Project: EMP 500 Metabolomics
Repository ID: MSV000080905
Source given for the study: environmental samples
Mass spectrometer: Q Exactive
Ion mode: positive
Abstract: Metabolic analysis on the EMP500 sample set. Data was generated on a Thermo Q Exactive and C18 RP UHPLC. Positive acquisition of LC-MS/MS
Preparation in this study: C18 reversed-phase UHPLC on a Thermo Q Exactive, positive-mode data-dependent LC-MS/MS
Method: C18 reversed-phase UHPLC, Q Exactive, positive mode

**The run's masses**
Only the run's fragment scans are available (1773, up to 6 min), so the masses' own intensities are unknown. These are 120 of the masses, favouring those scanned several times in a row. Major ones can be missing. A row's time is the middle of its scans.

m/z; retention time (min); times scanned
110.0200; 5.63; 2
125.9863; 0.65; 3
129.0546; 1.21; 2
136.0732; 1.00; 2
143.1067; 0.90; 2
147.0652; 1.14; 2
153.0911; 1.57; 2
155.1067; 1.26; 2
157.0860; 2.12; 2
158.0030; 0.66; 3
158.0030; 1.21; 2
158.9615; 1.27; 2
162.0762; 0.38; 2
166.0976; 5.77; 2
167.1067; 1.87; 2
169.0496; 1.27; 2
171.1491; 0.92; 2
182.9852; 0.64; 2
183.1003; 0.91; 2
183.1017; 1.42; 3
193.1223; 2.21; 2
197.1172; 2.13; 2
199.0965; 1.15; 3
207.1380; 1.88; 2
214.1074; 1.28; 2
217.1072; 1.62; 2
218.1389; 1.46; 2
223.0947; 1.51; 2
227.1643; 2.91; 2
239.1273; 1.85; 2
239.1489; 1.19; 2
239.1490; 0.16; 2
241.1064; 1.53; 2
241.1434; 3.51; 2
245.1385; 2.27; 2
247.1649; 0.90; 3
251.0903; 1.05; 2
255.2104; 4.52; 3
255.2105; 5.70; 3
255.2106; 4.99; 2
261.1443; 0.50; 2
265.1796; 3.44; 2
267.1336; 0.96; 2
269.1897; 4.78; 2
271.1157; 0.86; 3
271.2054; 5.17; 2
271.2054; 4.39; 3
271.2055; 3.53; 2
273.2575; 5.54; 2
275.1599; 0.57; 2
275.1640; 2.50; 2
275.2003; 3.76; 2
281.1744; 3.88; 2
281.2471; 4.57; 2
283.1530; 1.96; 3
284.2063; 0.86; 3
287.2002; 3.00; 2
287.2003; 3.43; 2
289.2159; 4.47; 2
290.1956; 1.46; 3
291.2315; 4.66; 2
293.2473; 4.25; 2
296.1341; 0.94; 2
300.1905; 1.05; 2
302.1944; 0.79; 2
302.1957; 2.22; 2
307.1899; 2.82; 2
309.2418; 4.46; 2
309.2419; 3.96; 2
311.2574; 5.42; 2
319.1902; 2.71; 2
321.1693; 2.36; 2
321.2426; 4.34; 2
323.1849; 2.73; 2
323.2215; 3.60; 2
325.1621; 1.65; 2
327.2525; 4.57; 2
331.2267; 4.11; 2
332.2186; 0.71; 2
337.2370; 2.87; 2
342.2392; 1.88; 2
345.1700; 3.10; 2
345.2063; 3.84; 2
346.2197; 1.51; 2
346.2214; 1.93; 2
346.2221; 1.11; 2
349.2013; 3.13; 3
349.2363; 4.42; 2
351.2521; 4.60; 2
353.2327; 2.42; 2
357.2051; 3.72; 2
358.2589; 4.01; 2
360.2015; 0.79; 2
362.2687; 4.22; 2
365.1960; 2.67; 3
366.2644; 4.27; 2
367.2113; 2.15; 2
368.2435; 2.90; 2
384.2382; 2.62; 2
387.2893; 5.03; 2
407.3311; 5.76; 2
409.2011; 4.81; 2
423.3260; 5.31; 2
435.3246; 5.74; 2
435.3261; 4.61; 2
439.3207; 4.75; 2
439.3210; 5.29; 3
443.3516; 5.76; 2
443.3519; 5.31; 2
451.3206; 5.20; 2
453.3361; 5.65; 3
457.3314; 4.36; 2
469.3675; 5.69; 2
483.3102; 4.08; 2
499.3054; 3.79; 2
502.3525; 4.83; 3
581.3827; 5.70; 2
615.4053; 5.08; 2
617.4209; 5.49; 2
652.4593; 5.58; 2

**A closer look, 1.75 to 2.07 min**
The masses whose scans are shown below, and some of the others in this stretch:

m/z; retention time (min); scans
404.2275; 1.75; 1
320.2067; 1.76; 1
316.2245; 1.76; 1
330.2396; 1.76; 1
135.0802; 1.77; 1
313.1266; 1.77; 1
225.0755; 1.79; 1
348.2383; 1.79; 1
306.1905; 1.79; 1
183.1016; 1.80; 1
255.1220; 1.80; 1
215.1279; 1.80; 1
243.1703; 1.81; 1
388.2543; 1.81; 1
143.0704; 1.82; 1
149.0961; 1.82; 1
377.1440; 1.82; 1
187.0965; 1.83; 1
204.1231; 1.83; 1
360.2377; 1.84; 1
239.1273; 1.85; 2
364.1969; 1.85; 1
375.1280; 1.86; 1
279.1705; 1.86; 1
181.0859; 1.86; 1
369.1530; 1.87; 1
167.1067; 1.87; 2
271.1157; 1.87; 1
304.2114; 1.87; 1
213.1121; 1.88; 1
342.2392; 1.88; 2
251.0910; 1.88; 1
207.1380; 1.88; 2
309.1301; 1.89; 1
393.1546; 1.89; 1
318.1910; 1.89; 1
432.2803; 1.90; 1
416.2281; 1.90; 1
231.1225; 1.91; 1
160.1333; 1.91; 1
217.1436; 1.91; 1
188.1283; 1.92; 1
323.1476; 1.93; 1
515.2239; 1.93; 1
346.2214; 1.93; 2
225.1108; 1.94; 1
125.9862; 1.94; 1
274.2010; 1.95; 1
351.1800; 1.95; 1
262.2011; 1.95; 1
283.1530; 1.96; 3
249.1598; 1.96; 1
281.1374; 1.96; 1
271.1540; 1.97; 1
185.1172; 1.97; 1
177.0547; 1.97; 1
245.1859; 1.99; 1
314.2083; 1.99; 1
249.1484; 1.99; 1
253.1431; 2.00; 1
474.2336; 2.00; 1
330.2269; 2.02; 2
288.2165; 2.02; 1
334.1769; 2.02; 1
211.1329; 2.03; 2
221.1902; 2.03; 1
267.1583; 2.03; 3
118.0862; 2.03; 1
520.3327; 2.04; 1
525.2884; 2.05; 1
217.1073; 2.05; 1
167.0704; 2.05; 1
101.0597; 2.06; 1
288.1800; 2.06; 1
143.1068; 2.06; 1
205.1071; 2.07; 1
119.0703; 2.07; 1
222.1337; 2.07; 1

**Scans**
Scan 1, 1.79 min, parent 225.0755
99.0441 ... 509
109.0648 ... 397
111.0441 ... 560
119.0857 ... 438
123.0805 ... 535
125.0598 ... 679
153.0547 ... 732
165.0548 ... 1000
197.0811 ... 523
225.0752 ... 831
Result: Composition C11H13O5+; not identified further.
Peak assignments:
- 99.0441: C5H7O2+
- 109.0648: C7H9O+
- 111.0441: C6H7O2+
- 119.0857: C9H11+
- 123.0805: C8H11O+
- 125.0598: C7H9O2+
- 153.0547: C8H9O3+
- 165.0548: C9H9O3+
- 197.0811: C10H13O4+
- 225.0752: C11H13O5+ precursor

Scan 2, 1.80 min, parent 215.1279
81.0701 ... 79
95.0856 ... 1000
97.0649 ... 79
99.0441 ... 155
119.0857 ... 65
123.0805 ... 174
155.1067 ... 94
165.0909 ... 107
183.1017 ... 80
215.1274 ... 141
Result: Composition C11H19O4+; not identified further.
Peak assignments:
- 81.0701: C6H9+
- 95.0856: C7H11+
- 97.0649: C6H9O+
- 99.0441: C5H7O2+
- 119.0857: C9H11+
- 123.0805: C8H11O+
- 155.1067: C9H15O2+
- 165.0909: C10H13O2+
- 183.1017: C10H15O3+
- 215.1274: C11H19O4+ precursor

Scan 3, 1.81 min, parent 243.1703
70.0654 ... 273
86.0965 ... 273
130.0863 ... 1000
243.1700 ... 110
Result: C12H23N2O3+; most likely C12H22N2O3 as [M+H]+. No structure assigned. Class: Carboxylic acids and derivatives.
Peak assignments:
- 70.0654: C4H8N+
- 86.0965: C5H12N+
- 130.0863: C6H12NO2+
- 243.1700: C12H23N2O3+ precursor

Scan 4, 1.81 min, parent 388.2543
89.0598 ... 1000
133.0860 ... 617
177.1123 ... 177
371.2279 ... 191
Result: Best structure, with high confidence: Octaethylene glycol, OCCOCCOCCOCCOCCOCCOCCOCCO (C16H34O9, [M+NH4]+).
Candidates for C16H34O9 [M+NH4]+, with the chance of each:
- Octaethylene glycol, OCCOCCOCCOCCOCCOCCOCCOCCO: 0.90
- not listed: 0.10
Peak assignments:
- 89.0598: C4H9O2+ (piece *CCOCCO)
- 177.1123: C8H17O4+ (piece *CCOCCOCCOCCO)
- 371.2279: C16H35O9+

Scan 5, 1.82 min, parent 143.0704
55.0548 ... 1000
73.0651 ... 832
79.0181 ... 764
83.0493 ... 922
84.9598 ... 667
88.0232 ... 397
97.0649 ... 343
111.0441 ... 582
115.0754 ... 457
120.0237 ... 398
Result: Composition C7H11O3+; not identified further.
Candidates for C7H12O4 [M+H-H2O]+, with the chance of each:
- Methyl hexanedioate, COC(=O)CCCCC(=O)O: 0.18
- not listed: 0.82
Peak assignments:
- 55.0548: C4H7+
- 73.0651: C4H9O+
- 79.0181: C5H3O+
- 83.0493: C5H7O+
- 97.0649: C6H9O+
- 111.0441: C6H7O2+
- 115.0754: C6H11O2+

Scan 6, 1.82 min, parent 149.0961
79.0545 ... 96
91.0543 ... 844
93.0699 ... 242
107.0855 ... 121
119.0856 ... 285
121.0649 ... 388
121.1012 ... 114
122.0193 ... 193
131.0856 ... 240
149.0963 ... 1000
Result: Composition C10H13O+; not identified further.
Peak assignments:
- 79.0545: C6H7+
- 91.0543: C7H7+
- 93.0699: C7H9+
- 107.0855: C8H11+
- 119.0856: C9H11+
- 121.0649: C8H9O+

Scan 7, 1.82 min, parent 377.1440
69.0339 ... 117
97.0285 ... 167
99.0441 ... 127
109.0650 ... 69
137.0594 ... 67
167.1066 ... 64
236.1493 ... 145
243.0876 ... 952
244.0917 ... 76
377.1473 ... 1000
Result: [M+H]+ of C17H20N4O6; best candidate, uncertain: Riboflavin, Cc1cc2nc3c(=O)[nH]c(=O)nc-3n(CC(O)C(O)C(O)CO)c2cc1C. Class: Pteridines and derivatives.
Candidates for C17H20N4O6 [M+H]+, with the chance of each:
- Riboflavin, Cc1cc2nc3c(=O)[nH]c(=O)nc-3n(CC(O)C(O)C(O)CO)c2cc1C: 0.56
- not listed: 0.44
Peak assignments:
- 69.0339: C4H5O+
- 97.0285: C5H5O2+
- 99.0441: C5H7O2+
- 109.0650: C7H9O+
- 137.0594: C8H9O2+
- 167.1066: C10H15O2+
- 377.1473: C17H21N4O6+ precursor

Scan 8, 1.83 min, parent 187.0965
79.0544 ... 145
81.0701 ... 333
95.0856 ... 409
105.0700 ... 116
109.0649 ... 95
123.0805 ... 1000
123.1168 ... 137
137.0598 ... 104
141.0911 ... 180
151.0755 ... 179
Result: Composition C9H15O4+; not identified further.
Peak assignments:
- 79.0544: C6H7+
- 81.0701: C6H9+
- 95.0856: C7H11+
- 105.0700: C8H9+
- 109.0649: C7H9O+
- 123.0805: C8H11O+
- 137.0598: C8H9O2+
- 141.0911: C8H13O2+
- 151.0755: C9H11O2+

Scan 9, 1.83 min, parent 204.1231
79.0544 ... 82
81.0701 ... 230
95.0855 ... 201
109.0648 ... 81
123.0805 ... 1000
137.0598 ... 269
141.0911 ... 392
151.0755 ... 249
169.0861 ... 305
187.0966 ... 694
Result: Composition C9H18NO4+; not identified further.
Peak assignments:
- 79.0544: C6H7+
- 81.0701: C6H9+
- 95.0855: C7H11+
- 109.0648: C7H9O+
- 123.0805: C8H11O+
- 137.0598: C8H9O2+
- 141.0911: C8H13O2+
- 151.0755: C9H11O2+
- 169.0861: C9H13O3+
- 187.0966: C9H15O4+

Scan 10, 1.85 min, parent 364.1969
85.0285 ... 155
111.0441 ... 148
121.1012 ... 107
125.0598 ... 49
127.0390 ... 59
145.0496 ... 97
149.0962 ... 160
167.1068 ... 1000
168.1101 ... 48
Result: C16H30NO8+; most likely C16H26O8 as [M+NH4]+. No structure assigned.
Peak assignments:
- 85.0285: C4H5O2+
- 111.0441: C6H7O2+
- 125.0598: C7H9O2+
- 127.0390: C6H7O3+
- 145.0496: C6H9O4+
- 167.1068: C10H15O2+

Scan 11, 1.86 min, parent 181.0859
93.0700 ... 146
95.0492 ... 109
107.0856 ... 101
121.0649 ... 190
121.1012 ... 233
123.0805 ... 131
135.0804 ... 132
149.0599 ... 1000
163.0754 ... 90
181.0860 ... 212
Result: Composition C10H13O3+; not identified further.
Peak assignments:
- 93.0700: C7H9+
- 95.0492: C6H7O+
- 107.0856: C8H11+
- 121.0649: C8H9O+
- 123.0805: C8H11O+
- 135.0804: C9H11O+
- 149.0599: C9H9O2+
- 163.0754: C10H11O2+
- 181.0860: C10H13O3+ precursor

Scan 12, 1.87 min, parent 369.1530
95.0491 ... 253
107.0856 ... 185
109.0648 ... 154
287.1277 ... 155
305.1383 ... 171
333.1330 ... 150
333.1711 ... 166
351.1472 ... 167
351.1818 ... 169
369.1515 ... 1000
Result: Elutes with scan 10, and the two masses fit one molecule, C16H26O8, as [M+NH4]+ there and [M+Na]+ here. The ion is then C16H26NaO8+.
Peak assignments:
- 95.0491: C6H7O+
- 107.0856: C8H11+
- 109.0648: C7H9O+
- 369.1515: C16H26NaO8+ precursor

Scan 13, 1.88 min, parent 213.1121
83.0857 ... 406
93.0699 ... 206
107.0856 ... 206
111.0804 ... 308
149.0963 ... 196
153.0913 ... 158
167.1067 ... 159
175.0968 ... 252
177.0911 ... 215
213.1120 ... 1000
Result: Composition C11H17O4+; not identified further.
Peak assignments:
- 83.0857: C6H11+
- 93.0699: C7H9+
- 107.0856: C8H11+
- 111.0804: C7H11O+
- 153.0913: C9H13O2+
- 167.1067: C10H15O2+
- 175.0968: C8H15O4+
- 177.0911: C11H13O2+
- 213.1120: C11H17O4+ precursor

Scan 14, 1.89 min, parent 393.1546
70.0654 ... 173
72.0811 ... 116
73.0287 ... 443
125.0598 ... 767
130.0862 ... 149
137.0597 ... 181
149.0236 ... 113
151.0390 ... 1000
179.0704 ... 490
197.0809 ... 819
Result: The ion at 197.0809 would be the monomer if this is a proton-bound dimer. Fragments with one fitting formula: 125.0598 C7H9O2+, 73.0287 C3H5O2+, 72.0811 C4H10N+, 70.0654 C4H8N+. Possible markers: 70.0654 (proline immonium). No confident formula. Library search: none.

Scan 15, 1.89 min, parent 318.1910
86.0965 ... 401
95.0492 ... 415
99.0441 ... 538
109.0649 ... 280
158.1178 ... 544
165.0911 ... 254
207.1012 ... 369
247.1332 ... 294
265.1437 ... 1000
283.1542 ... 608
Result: Composition C15H28NO6+; not identified further.
Peak assignments:
- 95.0492: C6H7O+
- 99.0441: C5H7O2+
- 109.0649: C7H9O+
- 158.1178: C8H16NO2+
- 165.0911: C10H13O2+
- 207.1012: C12H15O3+
- 247.1332: C15H19O3+
- 265.1437: C15H21O4+
- 283.1542: C15H23O5+

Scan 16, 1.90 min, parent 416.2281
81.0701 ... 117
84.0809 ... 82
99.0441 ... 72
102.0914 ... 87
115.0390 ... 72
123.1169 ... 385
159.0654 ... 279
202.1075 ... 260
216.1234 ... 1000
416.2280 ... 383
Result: C20H34NO8+; most likely C20H33NO8 as [M+H]+. No structure assigned.
Peak assignments:
- 81.0701: C6H9+
- 84.0809: C5H10N+
- 99.0441: C5H7O2+
- 102.0914: C5H12NO+
- 115.0390: C5H7O3+
- 159.0654: C7H11O4+
- 202.1075: C9H16NO4+
- 216.1234: C10H18NO4+
- 416.2280: C20H34NO8+ precursor

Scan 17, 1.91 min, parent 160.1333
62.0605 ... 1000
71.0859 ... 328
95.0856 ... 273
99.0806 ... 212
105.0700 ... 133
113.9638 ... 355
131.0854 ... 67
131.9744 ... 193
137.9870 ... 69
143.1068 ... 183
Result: Composition C8H18NO2+; not identified further. Class: Organonitrogen compounds.
Peak assignments:
- 62.0605: C2H8NO+
- 71.0859: C5H11+
- 95.0856: C7H11+
- 99.0806: C6H11O+
- 143.1068: C8H15O2+

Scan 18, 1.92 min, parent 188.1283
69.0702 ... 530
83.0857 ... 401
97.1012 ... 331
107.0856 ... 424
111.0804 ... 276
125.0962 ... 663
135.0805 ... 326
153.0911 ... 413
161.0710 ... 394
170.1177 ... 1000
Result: Tentative composition C9H18NO3+.
Peak assignments:
- 69.0702: C5H9+
- 83.0857: C6H11+
- 97.1012: C7H13+
- 107.0856: C8H11+
- 111.0804: C7H11O+
- 125.0962: C8H13O+
- 135.0805: C9H11O+
- 153.0911: C9H13O2+
- 170.1177: C9H16NO2+

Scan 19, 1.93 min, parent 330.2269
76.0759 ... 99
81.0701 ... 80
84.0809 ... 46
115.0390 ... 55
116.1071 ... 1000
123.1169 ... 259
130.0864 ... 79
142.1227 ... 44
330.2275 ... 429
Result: C17H32NO5+; most likely C17H31NO5 as [M+H]+. No structure assigned. Class: Fatty Acyls.
Candidates for C17H31NO5 [M+H]+, with the chance of each:
- COCCN1C(C)(C)CC(OC(=O)CCCC(=O)O)CC1(C)C (in silico): 0.09
- COCCN1C(C)(C)CC(OC(=O)CCC(=O)OC)CC1(C)C (in silico): 0.06
- not listed: 0.85
Peak assignments:
- 76.0759: C3H10NO+
- 81.0701: C6H9+
- 84.0809: C5H10N+
- 115.0390: C5H7O3+
- 116.1071: C6H14NO+
- 130.0864: C6H12NO2+
- 142.1227: C8H16NO+
- 330.2275: C17H32NO5+ precursor

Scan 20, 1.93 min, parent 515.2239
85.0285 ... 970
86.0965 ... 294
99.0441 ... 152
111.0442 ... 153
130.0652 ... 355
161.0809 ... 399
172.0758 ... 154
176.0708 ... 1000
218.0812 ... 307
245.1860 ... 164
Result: C23H35N2O11+; most likely C23H31NO11 as [M+NH4]+. No structure assigned. Class: Nucleoside and nucleotide analogues.
Peak assignments:
- 85.0285: C4H5O2+
- 86.0965: C5H12N+
- 99.0441: C5H7O2+
- 111.0442: C6H7O2+
- 130.0652: C9H8N+
- 161.0809: C7H13O4+
- 172.0758: C11H10NO+
- 176.0708: C10H10NO2+
- 218.0812: C12H12NO3+
- 245.1860: C12H25N2O3+

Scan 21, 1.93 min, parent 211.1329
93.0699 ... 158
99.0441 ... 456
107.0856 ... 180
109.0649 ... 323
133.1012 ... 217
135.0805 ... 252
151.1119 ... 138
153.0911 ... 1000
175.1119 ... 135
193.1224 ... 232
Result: Composition C12H19O3+; not identified further.
Peak assignments:
- 93.0699: C7H9+
- 99.0441: C5H7O2+
- 107.0856: C8H11+
- 109.0649: C7H9O+
- 135.0805: C9H11O+
- 151.1119: C10H15O+
- 153.0911: C9H13O2+
- 175.1119: C12H15O+
- 193.1224: C12H17O2+

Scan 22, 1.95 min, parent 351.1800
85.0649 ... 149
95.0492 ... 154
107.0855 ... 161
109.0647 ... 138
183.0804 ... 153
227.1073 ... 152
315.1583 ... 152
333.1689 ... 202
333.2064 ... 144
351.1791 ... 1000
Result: C19H27O6+; most likely C19H26O6 as [M+H]+. No structure assigned.
Peak assignments:
- 85.0649: C5H9O+
- 95.0492: C6H7O+
- 107.0855: C8H11+
- 109.0647: C7H9O+
- 183.0804: C13H11O+
- 315.1583: C19H23O4+
- 333.1689: C19H25O5+
- 351.1791: C19H27O6+ precursor

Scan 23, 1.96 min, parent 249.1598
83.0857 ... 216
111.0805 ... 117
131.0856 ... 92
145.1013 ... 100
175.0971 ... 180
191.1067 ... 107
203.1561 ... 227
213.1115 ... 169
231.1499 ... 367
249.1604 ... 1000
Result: Tentative composition C14H21N2O2+.
Peak assignments:
- 83.0857: C6H11+
- 111.0805: C7H11O+
- 191.1067: C12H15O2+
- 231.1499: C14H19N2O+
- 249.1604: C14H21N2O2+ precursor

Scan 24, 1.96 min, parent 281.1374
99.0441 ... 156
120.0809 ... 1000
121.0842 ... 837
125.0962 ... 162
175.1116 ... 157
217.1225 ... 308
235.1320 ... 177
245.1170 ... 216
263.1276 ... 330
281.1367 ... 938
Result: Losses from the precursor: H2O to 263.1276, 2 H2O to 245.1170, CH2O2 to 235.1320, CH2O2 + H2O to 217.1225. Fragments with one fitting formula: 125.0962 C8H13O+, 120.0809 C8H10N+, 99.0441 C5H7O2+. Possible markers: 120.0809 (phenylalanine immonium). No confident formula. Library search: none.

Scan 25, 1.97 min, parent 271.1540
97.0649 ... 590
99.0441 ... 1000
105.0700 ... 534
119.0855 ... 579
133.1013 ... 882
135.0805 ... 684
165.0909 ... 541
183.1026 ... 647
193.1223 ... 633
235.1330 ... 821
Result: Composition C14H23O5+; not identified further.
Peak assignments:
- 97.0649: C6H9O+
- 99.0441: C5H7O2+
- 105.0700: C8H9+
- 119.0855: C9H11+
- 135.0805: C9H11O+
- 165.0909: C10H13O2+
- 183.1026: C10H15O3+
- 193.1223: C12H17O2+
- 235.1330: C14H19O3+

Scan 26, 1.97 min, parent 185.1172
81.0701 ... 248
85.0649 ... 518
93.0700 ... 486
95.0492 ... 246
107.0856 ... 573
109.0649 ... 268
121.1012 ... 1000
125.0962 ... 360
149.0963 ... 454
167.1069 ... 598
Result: Composition C10H17O3+; not identified further.
Peak assignments:
- 81.0701: C6H9+
- 85.0649: C5H9O+
- 93.0700: C7H9+
- 95.0492: C6H7O+
- 107.0856: C8H11+
- 109.0649: C7H9O+
- 125.0962: C8H13O+
- 167.1069: C10H15O2+

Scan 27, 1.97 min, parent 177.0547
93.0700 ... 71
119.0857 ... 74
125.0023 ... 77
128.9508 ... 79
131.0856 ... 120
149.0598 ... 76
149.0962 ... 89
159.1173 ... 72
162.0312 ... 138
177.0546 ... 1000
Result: Tentative composition C10H9O3+.

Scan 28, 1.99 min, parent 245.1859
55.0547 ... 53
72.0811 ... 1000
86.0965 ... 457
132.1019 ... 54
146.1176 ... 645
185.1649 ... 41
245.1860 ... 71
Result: Composition C12H25N2O3+; not identified further.
Peak assignments:
- 55.0547: C4H7+
- 72.0811: C4H10N+
- 86.0965: C5H12N+
- 132.1019: C6H14NO2+
- 146.1176: C7H16NO2+
- 185.1649: C10H21N2O+
- 245.1860: C12H25N2O3+ precursor

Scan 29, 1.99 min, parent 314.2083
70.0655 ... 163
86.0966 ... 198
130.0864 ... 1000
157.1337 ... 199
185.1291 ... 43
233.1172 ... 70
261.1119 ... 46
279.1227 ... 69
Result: C15H28N3O4+; most likely C15H27N3O4 as [M+H]+. No structure assigned.
Peak assignments:
- 70.0655: C4H8N+
- 86.0966: C5H12N+
- 130.0864: C6H12NO2+
- 157.1337: C8H17N2O+
- 185.1291: C9H17N2O2+

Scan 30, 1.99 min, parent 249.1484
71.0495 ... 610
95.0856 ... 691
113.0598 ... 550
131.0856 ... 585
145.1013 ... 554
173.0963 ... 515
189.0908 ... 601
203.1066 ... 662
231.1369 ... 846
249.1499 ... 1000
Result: Composition C15H21O3+; not identified further.
Peak assignments:
- 71.0495: C4H7O+
- 95.0856: C7H11+
- 113.0598: C6H9O2+
- 173.0963: C12H13O+
- 189.0908: C12H13O2+
- 203.1066: C13H15O2+
- 249.1499: C15H21O3+ precursor

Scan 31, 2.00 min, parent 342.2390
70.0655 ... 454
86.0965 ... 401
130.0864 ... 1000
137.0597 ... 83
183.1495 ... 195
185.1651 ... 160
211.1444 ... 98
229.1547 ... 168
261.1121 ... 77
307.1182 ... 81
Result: C17H32N3O4+; most likely C17H31N3O4 as [M+H]+. No structure assigned.
Candidates for C17H31N3O4 [M+H]+, with the chance of each:
- CCC(C)C(N)C(=O)NC(C(=O)N1CCCC1C(=O)OC)C(C)C (in silico): 0.06
- CCCC(NC(=O)C(N)CC(C)C)C(=O)N1CCCC1C(=O)OC (in silico): 0.04
- COC(=O)C1CCCN1C(=O)C(NC(=O)C(N)CC(C)C)C(C)C (in silico): 0.03
- not listed: 0.87
Peak assignments:
- 70.0655: C4H8N+
- 86.0965: C5H12N+
- 130.0864: C6H12NO2+
- 137.0597: C8H9O2+
- 183.1495: C10H19N2O+
- 185.1651: C10H21N2O+
- 211.1444: C11H19N2O2+
- 229.1547: C11H21N2O3+

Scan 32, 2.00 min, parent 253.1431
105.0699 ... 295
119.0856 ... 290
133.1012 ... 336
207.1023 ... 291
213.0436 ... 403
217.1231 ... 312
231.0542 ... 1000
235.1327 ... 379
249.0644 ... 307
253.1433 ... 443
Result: Composition C14H21O4+; not identified further. This ion alone may not settle the call.
Peak assignments:
- 105.0699: C8H9+
- 119.0856: C9H11+
- 207.1023: C12H15O3+
- 217.1231: C14H17O2+
- 235.1327: C14H19O3+
- 253.1433: C14H21O4+ precursor

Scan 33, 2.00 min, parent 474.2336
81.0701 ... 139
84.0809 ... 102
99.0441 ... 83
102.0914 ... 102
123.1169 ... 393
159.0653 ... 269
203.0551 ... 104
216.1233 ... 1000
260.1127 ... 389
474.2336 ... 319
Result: Tentative composition C22H36NO10+.
Peak assignments:
- 81.0701: C6H9+
- 84.0809: C5H10N+
- 99.0441: C5H7O2+
- 102.0914: C5H12NO+
- 159.0653: C7H11O4+
- 203.0551: C8H11O6+
- 216.1233: C10H18NO4+
- 260.1127: C11H18NO6+
- 474.2336: C22H36NO10+ precursor

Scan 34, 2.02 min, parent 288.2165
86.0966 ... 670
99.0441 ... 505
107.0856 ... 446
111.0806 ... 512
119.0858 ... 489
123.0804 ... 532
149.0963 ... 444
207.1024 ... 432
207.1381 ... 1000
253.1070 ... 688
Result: Tentative composition C15H30NO4+.
Peak assignments:
- 86.0966: C5H12N+
- 99.0441: C5H7O2+
- 107.0856: C8H11+
- 111.0806: C7H11O+
- 119.0858: C9H11+
- 123.0804: C8H11O+
- 207.1381: C13H19O2+

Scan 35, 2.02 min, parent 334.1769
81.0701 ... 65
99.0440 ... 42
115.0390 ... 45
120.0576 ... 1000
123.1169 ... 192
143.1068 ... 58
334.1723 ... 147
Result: Tentative composition C16H29ClNO4+. A better scan would help confirm this.
Peak assignments:
- 81.0701: C6H9+
- 99.0440: C5H7O2+
- 115.0390: C5H7O3+
- 120.0576: C5H11ClN+
- 143.1068: C8H15O2+

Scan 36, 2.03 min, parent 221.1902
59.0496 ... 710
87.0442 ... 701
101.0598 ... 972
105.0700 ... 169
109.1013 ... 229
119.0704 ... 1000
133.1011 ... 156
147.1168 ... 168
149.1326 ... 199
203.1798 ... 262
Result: Composition C15H25O+; not identified further. Some main peaks are unassigned, so the spectrum may be mixed.

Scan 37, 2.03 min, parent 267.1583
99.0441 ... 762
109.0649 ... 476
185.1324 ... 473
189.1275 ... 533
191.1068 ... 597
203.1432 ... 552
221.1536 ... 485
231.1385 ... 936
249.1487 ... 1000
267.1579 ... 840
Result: Composition C15H23O4+; not identified further.
Peak assignments:
- 99.0441: C5H7O2+
- 109.0649: C7H9O+
- 185.1324: C14H17+
- 189.1275: C13H17O+
- 191.1068: C12H15O2+
- 203.1432: C14H19O+
- 221.1536: C14H21O2+
- 231.1385: C15H19O2+
- 249.1487: C15H21O3+
- 267.1579: C15H23O4+ precursor

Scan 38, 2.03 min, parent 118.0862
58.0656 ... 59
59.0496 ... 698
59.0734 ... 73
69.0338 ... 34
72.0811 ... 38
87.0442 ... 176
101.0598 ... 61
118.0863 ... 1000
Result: Composition C5H12NO2+; not identified further.
Peak assignments:
- 58.0656: C3H8N+
- 59.0496: C3H7O+
- 69.0338: C4H5O+
- 72.0811: C4H10N+
- 87.0442: C4H7O2+
- 101.0598: C5H9O2+
- 118.0863: C5H12NO2+ precursor

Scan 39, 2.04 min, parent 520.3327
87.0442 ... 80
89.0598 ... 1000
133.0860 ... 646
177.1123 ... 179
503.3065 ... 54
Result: [M+NH4]+, C22H46O12, OCCOCCOCCOCCOCCOCCOCCOCCOCCOCCOCCO, undecaethylene glycol [level 2]. (Organooxygen compounds).
Peak assignments:
- 87.0442: C4H7O2+
- 89.0598: C4H9O2+ (piece *CCOCCO)
- 177.1123: C8H17O4+ (piece *CCOCCOCCOCCO)
- 503.3065: C22H47O12+

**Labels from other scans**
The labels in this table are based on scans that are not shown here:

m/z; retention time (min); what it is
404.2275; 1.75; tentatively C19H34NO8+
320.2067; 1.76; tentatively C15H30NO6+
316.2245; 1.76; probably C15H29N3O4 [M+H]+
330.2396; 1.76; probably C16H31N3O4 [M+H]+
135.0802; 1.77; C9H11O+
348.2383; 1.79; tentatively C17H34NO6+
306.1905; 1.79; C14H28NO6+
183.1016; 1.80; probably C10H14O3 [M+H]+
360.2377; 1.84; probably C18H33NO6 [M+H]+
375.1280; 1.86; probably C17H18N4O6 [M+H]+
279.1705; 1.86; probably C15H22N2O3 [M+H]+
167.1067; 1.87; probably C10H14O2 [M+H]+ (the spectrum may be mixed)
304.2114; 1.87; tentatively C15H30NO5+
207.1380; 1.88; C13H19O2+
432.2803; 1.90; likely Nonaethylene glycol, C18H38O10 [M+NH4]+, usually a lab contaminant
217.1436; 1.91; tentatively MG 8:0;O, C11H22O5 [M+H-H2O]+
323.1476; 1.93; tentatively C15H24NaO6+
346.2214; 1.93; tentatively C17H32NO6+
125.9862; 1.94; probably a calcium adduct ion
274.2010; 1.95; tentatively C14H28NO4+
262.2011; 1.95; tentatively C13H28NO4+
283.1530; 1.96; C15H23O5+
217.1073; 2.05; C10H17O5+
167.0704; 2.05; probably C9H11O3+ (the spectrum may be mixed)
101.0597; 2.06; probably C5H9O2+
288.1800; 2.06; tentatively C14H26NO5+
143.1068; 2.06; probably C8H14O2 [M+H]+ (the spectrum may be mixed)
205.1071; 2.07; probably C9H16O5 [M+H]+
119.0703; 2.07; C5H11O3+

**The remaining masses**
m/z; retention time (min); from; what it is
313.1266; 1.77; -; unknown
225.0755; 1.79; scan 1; C11H13O5+
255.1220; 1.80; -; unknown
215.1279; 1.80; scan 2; C11H19O4+
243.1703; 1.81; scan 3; probably C12H22N2O3 [M+H]+
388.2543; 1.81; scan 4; Octaethylene glycol, C16H34O9 [M+NH4]+, usually a lab contaminant
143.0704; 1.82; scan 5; C7H11O3+
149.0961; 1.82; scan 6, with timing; probably [M+H-H2O]+ of the molecule that gives 167.1067 (C10H14O2)
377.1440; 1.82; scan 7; tentatively Riboflavin, C17H20N4O6 [M+H]+
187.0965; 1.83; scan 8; C9H15O4+
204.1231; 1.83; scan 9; C9H18NO4+
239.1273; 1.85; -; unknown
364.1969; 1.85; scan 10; probably C16H26O8 [M+NH4]+
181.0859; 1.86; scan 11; C10H13O3+
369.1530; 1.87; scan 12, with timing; probably [M+Na]+ of the molecule that gives 364.1969 (C16H26O8)
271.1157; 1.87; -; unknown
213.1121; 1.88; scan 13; C11H17O4+
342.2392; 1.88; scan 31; probably C17H31N3O4 [M+H]+
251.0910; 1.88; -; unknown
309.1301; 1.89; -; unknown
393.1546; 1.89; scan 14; unknown
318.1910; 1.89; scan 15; C15H28NO6+
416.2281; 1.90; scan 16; probably C20H33NO8 [M+H]+
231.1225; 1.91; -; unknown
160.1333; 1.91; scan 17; C8H18NO2+
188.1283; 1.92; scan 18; tentatively C9H18NO3+
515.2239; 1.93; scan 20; probably C23H31NO11 [M+NH4]+
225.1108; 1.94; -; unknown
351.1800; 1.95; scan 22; probably C19H26O6 [M+H]+
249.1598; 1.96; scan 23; tentatively C14H21N2O2+
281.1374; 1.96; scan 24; unknown
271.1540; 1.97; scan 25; C14H23O5+
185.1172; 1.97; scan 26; C10H17O3+
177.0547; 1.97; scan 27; tentatively C10H9O3+
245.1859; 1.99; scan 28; C12H25N2O3+
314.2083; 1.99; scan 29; probably C15H27N3O4 [M+H]+
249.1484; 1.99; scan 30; C15H21O3+
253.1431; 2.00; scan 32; probably C14H21O4+
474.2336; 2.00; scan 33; tentatively C22H36NO10+
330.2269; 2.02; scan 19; probably C17H31NO5 [M+H]+
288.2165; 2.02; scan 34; tentatively C15H30NO4+
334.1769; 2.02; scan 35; tentatively C16H29ClNO4+
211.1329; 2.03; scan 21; C12H19O3+
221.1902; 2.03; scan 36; probably C15H25O+ (the spectrum may be mixed)
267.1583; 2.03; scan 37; C15H23O4+
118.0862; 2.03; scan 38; C5H12NO2+
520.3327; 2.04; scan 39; putatively undecaethylene glycol, C22H46O12 [M+NH4]+, usually a lab contaminant
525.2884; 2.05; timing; probably [M+Na]+ of the molecule that gives 520.3327 (putatively undecaethylene glycol), usually a lab contaminant
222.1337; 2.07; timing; probably [M+NH4]+ of the molecule that gives 205.1071 (C9H16O5)

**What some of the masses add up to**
- At 1.85 min, 2 masses probably come from one molecule, C16H26O8: 364.1969 [M+NH4]+ and 369.1530 [M+Na]+.
- At 1.87 min, 2 masses probably come from one molecule, C10H14O2: 167.1067 [M+H]+ and 149.0961 [M+H-H2O]+.
- At 2.04 min, 2 masses probably come from one molecule, putatively undecaethylene glycol (C22H46O12), usually a lab contaminant: 520.3327 [M+NH4]+ and 525.2884 [M+Na]+.
- At 2.07 min, 2 masses probably come from one molecule, C9H16O5: 205.1071 [M+H]+ and 222.1337 [M+NH4]+.